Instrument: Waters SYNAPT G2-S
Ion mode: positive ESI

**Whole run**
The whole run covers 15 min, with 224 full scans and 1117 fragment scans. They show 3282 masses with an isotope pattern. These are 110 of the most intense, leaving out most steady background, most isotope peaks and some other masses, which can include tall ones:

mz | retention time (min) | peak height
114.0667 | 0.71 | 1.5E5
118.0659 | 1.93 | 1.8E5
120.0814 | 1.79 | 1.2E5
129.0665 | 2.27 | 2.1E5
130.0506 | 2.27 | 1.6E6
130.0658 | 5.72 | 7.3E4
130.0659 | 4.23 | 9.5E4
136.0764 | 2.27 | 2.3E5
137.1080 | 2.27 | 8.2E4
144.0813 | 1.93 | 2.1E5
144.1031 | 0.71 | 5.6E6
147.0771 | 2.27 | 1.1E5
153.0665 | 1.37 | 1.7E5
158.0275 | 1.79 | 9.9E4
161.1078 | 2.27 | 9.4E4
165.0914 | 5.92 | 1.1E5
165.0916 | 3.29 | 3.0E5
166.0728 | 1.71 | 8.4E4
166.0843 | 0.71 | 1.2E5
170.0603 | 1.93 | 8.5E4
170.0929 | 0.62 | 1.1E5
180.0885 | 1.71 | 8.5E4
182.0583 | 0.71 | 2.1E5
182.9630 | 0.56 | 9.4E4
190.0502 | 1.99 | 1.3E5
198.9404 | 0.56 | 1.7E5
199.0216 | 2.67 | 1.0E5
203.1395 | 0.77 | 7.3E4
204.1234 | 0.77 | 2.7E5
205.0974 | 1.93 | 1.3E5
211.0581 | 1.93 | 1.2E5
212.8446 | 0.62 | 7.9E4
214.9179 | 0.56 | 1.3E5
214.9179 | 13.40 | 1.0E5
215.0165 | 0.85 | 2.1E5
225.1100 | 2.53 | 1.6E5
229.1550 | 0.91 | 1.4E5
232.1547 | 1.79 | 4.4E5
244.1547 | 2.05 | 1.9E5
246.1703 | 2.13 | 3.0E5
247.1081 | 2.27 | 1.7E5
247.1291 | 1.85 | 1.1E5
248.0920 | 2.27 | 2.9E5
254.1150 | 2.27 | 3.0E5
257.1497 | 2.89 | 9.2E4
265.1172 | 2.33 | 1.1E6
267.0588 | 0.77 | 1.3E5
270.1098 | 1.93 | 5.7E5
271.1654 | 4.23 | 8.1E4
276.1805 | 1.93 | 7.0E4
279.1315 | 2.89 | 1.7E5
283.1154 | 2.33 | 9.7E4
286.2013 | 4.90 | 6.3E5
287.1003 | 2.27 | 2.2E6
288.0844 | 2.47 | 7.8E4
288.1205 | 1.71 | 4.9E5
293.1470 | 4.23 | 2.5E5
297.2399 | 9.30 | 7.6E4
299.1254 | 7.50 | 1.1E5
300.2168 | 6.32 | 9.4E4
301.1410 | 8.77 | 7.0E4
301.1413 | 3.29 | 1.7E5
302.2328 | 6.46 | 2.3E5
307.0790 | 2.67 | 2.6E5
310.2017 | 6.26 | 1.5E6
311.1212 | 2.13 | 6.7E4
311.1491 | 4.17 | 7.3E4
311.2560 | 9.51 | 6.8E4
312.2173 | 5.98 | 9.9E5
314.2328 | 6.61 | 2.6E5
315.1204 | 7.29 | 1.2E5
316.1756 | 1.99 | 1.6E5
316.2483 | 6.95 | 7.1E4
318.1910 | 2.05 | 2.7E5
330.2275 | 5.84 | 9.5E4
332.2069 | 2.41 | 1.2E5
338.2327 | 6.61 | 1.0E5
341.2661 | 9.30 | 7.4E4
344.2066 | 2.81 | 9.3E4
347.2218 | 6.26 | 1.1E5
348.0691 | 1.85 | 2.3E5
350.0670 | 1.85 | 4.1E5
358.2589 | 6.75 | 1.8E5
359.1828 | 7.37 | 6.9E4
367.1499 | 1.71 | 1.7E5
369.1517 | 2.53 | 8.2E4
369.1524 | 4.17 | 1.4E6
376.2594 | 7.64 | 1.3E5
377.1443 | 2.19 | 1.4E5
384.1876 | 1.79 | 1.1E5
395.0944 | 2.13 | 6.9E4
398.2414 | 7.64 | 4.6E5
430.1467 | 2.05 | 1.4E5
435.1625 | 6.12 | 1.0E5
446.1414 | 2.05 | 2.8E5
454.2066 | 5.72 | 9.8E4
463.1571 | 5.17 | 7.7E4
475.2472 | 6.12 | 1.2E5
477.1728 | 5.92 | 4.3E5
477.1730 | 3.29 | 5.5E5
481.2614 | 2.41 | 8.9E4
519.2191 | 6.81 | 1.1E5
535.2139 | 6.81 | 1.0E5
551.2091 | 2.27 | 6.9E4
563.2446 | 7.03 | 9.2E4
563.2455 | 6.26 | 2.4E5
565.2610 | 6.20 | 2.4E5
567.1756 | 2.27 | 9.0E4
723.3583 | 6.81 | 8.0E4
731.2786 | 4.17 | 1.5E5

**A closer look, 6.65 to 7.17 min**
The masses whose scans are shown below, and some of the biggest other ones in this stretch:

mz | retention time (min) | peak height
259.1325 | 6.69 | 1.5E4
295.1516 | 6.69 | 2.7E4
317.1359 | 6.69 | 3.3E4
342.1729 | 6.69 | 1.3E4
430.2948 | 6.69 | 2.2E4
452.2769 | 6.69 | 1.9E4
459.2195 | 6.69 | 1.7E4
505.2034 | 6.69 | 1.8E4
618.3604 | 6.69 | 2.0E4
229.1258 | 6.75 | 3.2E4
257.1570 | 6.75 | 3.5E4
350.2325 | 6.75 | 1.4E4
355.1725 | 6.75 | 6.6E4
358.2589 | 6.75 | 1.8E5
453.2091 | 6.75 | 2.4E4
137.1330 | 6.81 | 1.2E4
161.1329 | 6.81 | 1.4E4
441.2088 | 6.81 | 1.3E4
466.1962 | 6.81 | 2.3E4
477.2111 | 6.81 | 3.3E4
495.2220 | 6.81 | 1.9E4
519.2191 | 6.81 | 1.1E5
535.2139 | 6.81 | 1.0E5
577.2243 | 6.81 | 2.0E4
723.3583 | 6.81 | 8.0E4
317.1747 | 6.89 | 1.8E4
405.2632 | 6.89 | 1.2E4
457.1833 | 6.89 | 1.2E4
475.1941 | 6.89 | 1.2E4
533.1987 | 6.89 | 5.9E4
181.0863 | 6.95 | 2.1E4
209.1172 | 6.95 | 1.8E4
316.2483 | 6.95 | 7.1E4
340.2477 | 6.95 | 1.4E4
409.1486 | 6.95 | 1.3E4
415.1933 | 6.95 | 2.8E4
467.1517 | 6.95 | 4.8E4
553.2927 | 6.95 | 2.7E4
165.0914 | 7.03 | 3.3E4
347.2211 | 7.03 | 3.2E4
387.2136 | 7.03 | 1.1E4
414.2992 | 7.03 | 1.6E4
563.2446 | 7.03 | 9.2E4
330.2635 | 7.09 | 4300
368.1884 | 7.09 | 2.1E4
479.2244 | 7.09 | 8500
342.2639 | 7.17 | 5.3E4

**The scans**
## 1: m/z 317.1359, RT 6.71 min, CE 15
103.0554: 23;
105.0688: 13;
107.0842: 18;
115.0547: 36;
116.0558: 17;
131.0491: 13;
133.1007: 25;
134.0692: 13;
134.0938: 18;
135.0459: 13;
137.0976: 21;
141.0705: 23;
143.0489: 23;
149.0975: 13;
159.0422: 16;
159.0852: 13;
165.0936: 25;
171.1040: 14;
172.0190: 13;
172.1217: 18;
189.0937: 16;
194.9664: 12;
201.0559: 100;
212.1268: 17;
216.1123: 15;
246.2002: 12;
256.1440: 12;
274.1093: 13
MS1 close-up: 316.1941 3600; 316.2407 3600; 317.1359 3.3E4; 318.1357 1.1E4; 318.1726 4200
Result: Fragments with one fitting formula: 141.0705 C11H9+, 137.0976 C9H13O+, 115.0547 C9H7+, 103.0554 C8H7+.

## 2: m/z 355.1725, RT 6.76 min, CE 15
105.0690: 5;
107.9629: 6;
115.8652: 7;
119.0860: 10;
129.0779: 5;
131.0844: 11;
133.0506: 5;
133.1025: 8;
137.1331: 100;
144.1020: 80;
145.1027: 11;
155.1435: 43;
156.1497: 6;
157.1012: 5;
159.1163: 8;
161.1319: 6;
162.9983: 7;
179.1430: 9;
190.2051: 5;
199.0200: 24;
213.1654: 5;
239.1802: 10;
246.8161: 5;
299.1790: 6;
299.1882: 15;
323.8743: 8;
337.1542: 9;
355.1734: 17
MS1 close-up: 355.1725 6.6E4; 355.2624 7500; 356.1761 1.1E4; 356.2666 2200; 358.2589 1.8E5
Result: Ion C16H28NaO7+, likely [M+Na]+ of C16H28O7; structure open. A better scan would help confirm this. (p = 0.80).
Ranked candidates for C16H28O7 [M+Na]+:
- 0.23 CC1CCC(C(C)C)C(OC2OC(C(=O)O)C(O)C(O)C2O)C1
- 0.77 other
Peaks:
- 355.1734 C16H28NaO7+ (precursor)
- 199.0200 C6H8NaO6+
- 179.1430 C12H19O+
- 161.1319 C12H17+
- 159.1163 C12H15+
- 157.1012 C12H13+
- 155.1435 C10H19O+
- 137.1331 C10H17+
- 133.1025 C10H13+
- 133.0506 C5H9O4+
- 119.0860 C9H11+

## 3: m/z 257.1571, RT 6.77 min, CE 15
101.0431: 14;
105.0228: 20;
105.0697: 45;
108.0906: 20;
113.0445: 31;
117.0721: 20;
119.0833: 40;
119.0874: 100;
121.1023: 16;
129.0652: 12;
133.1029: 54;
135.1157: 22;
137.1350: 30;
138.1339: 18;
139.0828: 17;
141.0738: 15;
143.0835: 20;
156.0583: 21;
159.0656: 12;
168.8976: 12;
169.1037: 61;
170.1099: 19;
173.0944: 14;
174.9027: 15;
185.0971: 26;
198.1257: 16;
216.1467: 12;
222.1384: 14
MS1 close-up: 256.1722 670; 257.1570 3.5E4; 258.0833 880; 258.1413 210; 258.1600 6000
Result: Fragments with one fitting formula: 121.1023 C9H13+.

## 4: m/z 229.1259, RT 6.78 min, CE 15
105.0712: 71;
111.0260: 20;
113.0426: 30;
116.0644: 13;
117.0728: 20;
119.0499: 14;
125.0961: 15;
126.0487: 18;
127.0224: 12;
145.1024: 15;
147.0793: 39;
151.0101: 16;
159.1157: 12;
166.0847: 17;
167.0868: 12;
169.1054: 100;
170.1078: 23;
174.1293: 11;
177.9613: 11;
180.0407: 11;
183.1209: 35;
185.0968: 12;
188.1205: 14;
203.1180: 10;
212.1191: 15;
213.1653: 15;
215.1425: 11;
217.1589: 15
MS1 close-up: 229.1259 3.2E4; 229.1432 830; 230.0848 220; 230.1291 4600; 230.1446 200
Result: Tentative composition C12H21O2S+. This spectrum alone may not be enough to confirm it. (p = 0.62).
Peaks:
- 183.1209 C11H19S+ (CH2O2 lost)
- 169.1054 C10H17S+ (C2H4O2 lost)
- 159.1157 C12H15+
- 147.0793 C10H11O+
- 145.1024 C11H13+
- 127.0224 C6H7OS+
- 125.0961 C8H13O+
- 119.0499 C8H7O+
- 117.0728 C6H13S+
- 113.0426 C6H9S+
- 111.0260 C6H7S+
- 105.0712 C8H9+

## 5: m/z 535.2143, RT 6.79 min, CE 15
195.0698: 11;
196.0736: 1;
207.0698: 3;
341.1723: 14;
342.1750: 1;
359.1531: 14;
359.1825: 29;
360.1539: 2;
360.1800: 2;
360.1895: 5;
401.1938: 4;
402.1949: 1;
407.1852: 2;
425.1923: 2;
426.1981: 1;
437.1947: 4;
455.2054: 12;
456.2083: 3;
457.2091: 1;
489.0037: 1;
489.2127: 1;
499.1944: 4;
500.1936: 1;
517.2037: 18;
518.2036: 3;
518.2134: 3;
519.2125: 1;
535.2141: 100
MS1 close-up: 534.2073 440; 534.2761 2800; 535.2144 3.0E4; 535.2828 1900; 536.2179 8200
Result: Tentative composition C25H36NaO11+. (p = 0.58).
Peaks:
- 535.2141 C25H36NaO11+ (precursor)
- 517.2037 C25H34NaO10+ (H2O lost)
- 455.2054 C24H32NaO7+ (CH4O4 lost)
- 425.1923 C23H30NaO6+
- 359.1825 C19H28NaO5+
- 359.1531 C13H27O11+

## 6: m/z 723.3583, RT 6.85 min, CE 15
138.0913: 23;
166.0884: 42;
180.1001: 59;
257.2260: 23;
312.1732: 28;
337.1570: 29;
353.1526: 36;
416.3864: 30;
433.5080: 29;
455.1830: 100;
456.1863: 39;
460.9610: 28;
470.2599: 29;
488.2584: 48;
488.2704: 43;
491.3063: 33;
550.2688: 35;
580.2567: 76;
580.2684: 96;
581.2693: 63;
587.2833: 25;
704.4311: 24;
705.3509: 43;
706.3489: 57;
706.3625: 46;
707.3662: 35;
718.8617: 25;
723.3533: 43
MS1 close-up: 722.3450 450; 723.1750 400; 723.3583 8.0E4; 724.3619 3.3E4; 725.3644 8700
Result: Neutral losses: H2O to 705.3509. Formula candidates: C38H51N4O10+, score 0.11.

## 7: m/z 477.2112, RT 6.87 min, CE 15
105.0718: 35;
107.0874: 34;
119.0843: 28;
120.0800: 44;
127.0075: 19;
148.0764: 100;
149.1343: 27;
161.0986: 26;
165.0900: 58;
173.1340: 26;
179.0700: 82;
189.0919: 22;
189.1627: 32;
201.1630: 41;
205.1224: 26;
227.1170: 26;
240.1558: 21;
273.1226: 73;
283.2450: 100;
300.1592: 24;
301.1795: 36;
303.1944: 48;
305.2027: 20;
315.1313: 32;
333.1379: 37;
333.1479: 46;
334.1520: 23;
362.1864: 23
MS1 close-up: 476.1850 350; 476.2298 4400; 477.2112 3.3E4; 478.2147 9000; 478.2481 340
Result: Neutral losses: C6H8O6 to 301.1795.

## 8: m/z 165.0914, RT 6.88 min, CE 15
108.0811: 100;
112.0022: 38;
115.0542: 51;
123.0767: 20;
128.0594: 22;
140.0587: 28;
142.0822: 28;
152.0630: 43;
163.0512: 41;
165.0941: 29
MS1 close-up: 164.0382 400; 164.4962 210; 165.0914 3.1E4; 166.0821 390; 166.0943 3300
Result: Ion formula C10H13O2+; adduct and structure open. A better scan would help confirm this. Much of the strong signal is not assigned to this ion.

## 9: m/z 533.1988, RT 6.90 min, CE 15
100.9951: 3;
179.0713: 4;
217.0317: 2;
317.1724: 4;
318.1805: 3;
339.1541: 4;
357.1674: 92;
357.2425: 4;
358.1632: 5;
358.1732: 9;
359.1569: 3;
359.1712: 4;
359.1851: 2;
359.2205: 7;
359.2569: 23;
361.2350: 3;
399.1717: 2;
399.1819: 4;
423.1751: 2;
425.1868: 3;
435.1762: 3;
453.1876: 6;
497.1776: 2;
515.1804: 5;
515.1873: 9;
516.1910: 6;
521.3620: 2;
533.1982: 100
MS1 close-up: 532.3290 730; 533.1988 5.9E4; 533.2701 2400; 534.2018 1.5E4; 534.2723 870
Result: Tentative composition C25H34NaO11+. (p = 0.88).
Peaks:
- 533.1982 C25H34NaO11+ (precursor)
- 515.1873 C25H32NaO10+ (H2O lost)
- 453.1876 C24H30NaO7+ (CH4O4 lost)
- 399.1819 C23H27O6+
- 357.1674 C19H26NaO5+
- 179.0713 C10H11O3+

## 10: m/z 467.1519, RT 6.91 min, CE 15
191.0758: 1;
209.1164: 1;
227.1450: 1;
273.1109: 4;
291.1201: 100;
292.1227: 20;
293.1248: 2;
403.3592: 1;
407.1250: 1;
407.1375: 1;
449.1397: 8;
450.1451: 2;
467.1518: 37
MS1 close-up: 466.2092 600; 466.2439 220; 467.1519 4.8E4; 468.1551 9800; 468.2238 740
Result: Tentative composition C20H28NaO11+. (p = 0.63).
Peaks:
- 467.1518 C20H28NaO11+ (precursor)
- 449.1397 C20H26NaO10+ (H2O lost)
- 291.1201 C14H20NaO5+

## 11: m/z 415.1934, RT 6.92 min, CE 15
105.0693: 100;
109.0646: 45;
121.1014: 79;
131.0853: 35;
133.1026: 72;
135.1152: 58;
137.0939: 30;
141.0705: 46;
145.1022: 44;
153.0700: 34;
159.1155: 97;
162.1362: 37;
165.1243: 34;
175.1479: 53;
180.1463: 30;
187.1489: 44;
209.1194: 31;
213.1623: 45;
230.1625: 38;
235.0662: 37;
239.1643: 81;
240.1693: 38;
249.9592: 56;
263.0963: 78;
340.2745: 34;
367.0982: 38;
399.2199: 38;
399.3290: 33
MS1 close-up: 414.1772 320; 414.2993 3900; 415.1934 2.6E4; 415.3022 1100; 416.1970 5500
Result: Neutral losses: C6H8O6 to 239.1643. Fragments with one fitting formula: 145.1022 C11H13+, 141.0705 C11H9+, 121.1014 C9H13+.

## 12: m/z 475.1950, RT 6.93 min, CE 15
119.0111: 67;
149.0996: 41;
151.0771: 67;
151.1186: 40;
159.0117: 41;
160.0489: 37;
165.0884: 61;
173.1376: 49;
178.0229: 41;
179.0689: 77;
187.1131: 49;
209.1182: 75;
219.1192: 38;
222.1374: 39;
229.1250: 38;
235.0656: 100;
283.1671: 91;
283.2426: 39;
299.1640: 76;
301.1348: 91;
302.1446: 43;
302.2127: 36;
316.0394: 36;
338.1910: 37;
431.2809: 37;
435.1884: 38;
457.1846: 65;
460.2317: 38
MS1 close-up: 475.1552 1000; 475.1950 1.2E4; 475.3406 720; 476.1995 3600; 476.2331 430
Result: Tentative composition C20H36NaO9S+. A better scan would help confirm this. (p = 0.75).
Peaks:
- 457.1846 C20H34NaO8S+ (H2O lost)
- 235.0656 C9H15O5S+
- 209.1182 C12H17O3+
- 187.1131 C13H15O+
- 165.0884 C8H14NaO2+
- 159.0117 C6H7O3S+
- 149.0996 C7H17OS+
- 119.0111 C5H4NaO2+

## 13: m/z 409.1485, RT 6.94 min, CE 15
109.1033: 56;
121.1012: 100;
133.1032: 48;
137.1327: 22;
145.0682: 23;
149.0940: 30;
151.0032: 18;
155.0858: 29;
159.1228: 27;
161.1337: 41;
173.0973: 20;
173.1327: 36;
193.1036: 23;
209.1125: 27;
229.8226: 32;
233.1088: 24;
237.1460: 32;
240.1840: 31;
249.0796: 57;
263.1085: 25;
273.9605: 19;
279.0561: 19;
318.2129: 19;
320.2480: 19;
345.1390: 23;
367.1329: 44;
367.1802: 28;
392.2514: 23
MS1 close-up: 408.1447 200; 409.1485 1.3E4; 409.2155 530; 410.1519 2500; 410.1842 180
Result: Tentative composition C20H25O9+. This ion alone may not settle the call. Much of the strong signal is not assigned to this ion.

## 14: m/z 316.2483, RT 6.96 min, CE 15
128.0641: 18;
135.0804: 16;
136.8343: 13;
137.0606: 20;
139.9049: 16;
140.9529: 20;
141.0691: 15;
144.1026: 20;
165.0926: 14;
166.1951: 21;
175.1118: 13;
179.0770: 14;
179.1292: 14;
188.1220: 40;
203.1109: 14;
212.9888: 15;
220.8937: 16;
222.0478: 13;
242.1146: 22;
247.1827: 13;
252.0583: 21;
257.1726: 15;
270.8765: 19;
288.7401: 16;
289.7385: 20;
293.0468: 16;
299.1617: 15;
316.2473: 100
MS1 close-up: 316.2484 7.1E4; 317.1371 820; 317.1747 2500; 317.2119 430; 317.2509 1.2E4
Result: Tentative composition C17H34NO4+. A better scan would help confirm this. Much of the strong signal is not assigned to this ion.

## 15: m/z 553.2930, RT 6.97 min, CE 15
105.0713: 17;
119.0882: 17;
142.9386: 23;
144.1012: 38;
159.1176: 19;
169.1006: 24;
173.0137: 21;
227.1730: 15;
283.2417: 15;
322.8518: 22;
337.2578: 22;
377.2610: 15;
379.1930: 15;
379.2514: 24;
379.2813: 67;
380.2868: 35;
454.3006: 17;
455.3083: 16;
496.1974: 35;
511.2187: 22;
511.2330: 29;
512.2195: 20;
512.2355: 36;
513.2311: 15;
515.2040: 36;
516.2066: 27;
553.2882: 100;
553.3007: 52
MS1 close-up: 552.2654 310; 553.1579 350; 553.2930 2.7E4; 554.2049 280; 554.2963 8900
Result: Neutral losses: C6H8O6 to 377.2610. Fragments with one fitting formula: 159.1176 C12H15+.

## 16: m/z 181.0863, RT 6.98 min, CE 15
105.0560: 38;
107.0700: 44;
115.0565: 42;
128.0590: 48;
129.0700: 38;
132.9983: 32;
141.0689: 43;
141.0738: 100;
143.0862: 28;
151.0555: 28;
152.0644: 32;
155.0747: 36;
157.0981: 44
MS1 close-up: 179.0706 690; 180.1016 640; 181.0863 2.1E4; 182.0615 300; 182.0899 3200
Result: Tentative composition C10H13O3+. A better scan would help confirm this. Much of the strong signal is not assigned to this ion.

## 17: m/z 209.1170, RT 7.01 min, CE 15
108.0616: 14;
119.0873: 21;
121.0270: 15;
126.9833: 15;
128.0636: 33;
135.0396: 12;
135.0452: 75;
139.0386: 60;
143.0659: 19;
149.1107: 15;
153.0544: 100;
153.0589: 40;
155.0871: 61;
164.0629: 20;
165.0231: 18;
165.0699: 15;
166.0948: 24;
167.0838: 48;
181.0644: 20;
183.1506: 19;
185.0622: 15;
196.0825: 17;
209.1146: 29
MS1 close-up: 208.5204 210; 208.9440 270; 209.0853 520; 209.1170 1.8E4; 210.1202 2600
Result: Appears at about the same time as scan 12, which has this ion among its fragments, so it may be a piece broken off in the ion source. Going by this scan only: Ion formula C12H17O3+; adduct and structure open.

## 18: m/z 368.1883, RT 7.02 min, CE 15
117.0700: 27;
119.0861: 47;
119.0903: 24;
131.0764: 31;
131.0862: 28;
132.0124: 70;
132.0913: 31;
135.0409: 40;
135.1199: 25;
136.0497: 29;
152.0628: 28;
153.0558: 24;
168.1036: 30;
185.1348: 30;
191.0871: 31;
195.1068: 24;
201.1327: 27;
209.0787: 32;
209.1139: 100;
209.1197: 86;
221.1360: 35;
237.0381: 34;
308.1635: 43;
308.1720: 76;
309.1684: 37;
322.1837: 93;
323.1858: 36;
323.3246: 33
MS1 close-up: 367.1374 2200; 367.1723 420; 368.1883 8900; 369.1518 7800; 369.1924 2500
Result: Tentative composition C19H30NO4S+. This spectrum alone may not be enough to confirm it.

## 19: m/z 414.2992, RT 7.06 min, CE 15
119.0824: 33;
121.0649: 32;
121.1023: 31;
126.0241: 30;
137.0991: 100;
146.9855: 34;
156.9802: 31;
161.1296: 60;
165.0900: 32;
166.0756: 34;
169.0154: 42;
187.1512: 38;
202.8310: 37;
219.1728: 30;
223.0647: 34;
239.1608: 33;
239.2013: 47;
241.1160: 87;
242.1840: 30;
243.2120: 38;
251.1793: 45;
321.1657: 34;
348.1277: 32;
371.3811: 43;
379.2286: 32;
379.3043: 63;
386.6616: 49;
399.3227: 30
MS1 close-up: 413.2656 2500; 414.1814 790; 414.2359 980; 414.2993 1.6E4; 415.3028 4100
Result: Ion formula C26H40NO3+; adduct and structure open. A better scan would help confirm this. Much of the strong signal is not assigned to this ion.

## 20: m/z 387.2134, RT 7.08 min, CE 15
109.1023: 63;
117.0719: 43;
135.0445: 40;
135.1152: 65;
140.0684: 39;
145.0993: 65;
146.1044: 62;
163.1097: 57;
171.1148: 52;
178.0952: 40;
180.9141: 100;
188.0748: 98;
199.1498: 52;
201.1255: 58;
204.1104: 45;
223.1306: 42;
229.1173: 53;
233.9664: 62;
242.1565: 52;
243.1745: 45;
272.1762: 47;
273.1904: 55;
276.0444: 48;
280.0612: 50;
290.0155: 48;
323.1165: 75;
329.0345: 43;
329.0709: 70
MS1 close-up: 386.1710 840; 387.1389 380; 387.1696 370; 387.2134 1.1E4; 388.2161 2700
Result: Tentative composition C21H32NaO5+. This ion alone may not settle the call. Much of the strong signal is not assigned to this ion.

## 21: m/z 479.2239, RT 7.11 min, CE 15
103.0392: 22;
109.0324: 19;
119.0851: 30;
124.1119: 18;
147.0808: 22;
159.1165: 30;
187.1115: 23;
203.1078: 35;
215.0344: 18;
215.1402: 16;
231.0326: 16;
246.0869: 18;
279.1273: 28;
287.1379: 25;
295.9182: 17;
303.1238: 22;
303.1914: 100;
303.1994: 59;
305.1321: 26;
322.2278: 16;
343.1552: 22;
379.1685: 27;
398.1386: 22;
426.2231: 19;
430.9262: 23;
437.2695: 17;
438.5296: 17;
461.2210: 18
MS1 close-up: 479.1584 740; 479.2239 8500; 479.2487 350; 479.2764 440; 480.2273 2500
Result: Neutral losses: C6H8O6 to 303.1914. Fragments with one fitting formula: 103.0392 C4H7O3+.

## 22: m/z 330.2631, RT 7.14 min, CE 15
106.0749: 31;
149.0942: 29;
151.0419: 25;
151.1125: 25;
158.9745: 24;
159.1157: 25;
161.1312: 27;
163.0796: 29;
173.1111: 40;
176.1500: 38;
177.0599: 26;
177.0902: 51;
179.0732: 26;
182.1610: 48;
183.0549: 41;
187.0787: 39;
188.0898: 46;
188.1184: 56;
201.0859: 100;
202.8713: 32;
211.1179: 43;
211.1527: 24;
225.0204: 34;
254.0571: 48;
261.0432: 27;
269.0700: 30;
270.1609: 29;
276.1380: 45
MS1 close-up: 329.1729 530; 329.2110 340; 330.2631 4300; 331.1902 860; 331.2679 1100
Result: Tentative composition C18H36NO4+. A better scan would help confirm this. Much of the strong signal is not assigned to this ion.

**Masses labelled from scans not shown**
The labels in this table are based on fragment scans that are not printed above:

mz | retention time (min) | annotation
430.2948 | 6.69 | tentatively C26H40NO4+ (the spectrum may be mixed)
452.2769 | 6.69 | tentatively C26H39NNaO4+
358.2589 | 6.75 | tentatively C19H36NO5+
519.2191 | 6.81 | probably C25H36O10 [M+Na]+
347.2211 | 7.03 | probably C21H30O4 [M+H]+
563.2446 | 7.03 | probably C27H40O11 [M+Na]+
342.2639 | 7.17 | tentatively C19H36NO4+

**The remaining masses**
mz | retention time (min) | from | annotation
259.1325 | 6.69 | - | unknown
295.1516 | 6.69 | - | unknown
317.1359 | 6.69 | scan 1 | unknown
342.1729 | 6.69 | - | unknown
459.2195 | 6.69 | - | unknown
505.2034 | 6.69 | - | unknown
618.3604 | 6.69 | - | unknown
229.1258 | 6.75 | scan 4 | tentatively C12H21O2S+
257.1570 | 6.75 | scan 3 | unknown
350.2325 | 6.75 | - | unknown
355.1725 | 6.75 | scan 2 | probably C16H28O7 [M+Na]+
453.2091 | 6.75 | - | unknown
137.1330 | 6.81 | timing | probably an in-source fragment of the molecule that gives 355.1725 (C16H28O7)
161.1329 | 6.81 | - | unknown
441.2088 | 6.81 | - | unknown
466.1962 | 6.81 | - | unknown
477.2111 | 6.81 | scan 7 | unknown
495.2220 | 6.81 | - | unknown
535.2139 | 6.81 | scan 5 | tentatively C25H36NaO11+
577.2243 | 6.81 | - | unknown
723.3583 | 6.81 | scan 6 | unknown
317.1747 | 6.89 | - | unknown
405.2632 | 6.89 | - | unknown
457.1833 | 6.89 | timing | probably an in-source fragment of the molecule that gives 475.1941 (tentatively C20H36NaO9S+)
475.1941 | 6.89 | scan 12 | tentatively C20H36NaO9S+
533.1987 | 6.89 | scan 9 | tentatively C25H34NaO11+
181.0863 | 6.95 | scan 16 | tentatively C10H13O3+ (the spectrum may be mixed)
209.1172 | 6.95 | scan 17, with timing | C12H17O3+, probably an in-source fragment of the molecule that gives 475.1941 (tentatively C20H36NaO9S+)
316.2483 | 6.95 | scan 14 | tentatively C17H34NO4+ (the spectrum may be mixed)
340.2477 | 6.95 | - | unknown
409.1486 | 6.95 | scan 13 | tentatively C20H25O9+ (the spectrum may be mixed)
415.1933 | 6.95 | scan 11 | unknown
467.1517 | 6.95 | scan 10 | tentatively C20H28NaO11+
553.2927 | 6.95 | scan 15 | unknown
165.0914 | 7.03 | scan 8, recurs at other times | probably C10H13O2+ (the spectrum may be mixed) (perhaps background, or a peak's tail)
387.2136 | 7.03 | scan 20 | tentatively C21H32NaO5+ (the spectrum may be mixed)
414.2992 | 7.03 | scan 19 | probably C26H40NO3+ (the spectrum may be mixed)
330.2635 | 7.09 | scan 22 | tentatively C18H36NO4+ (the spectrum may be mixed)
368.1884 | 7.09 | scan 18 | tentatively C19H30NO4S+
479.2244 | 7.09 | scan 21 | unknown

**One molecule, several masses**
- At 6.75 min, 2 masses probably come from one molecule, C16H28O7: 355.1725 [M+Na]+ and 137.1330 fragment.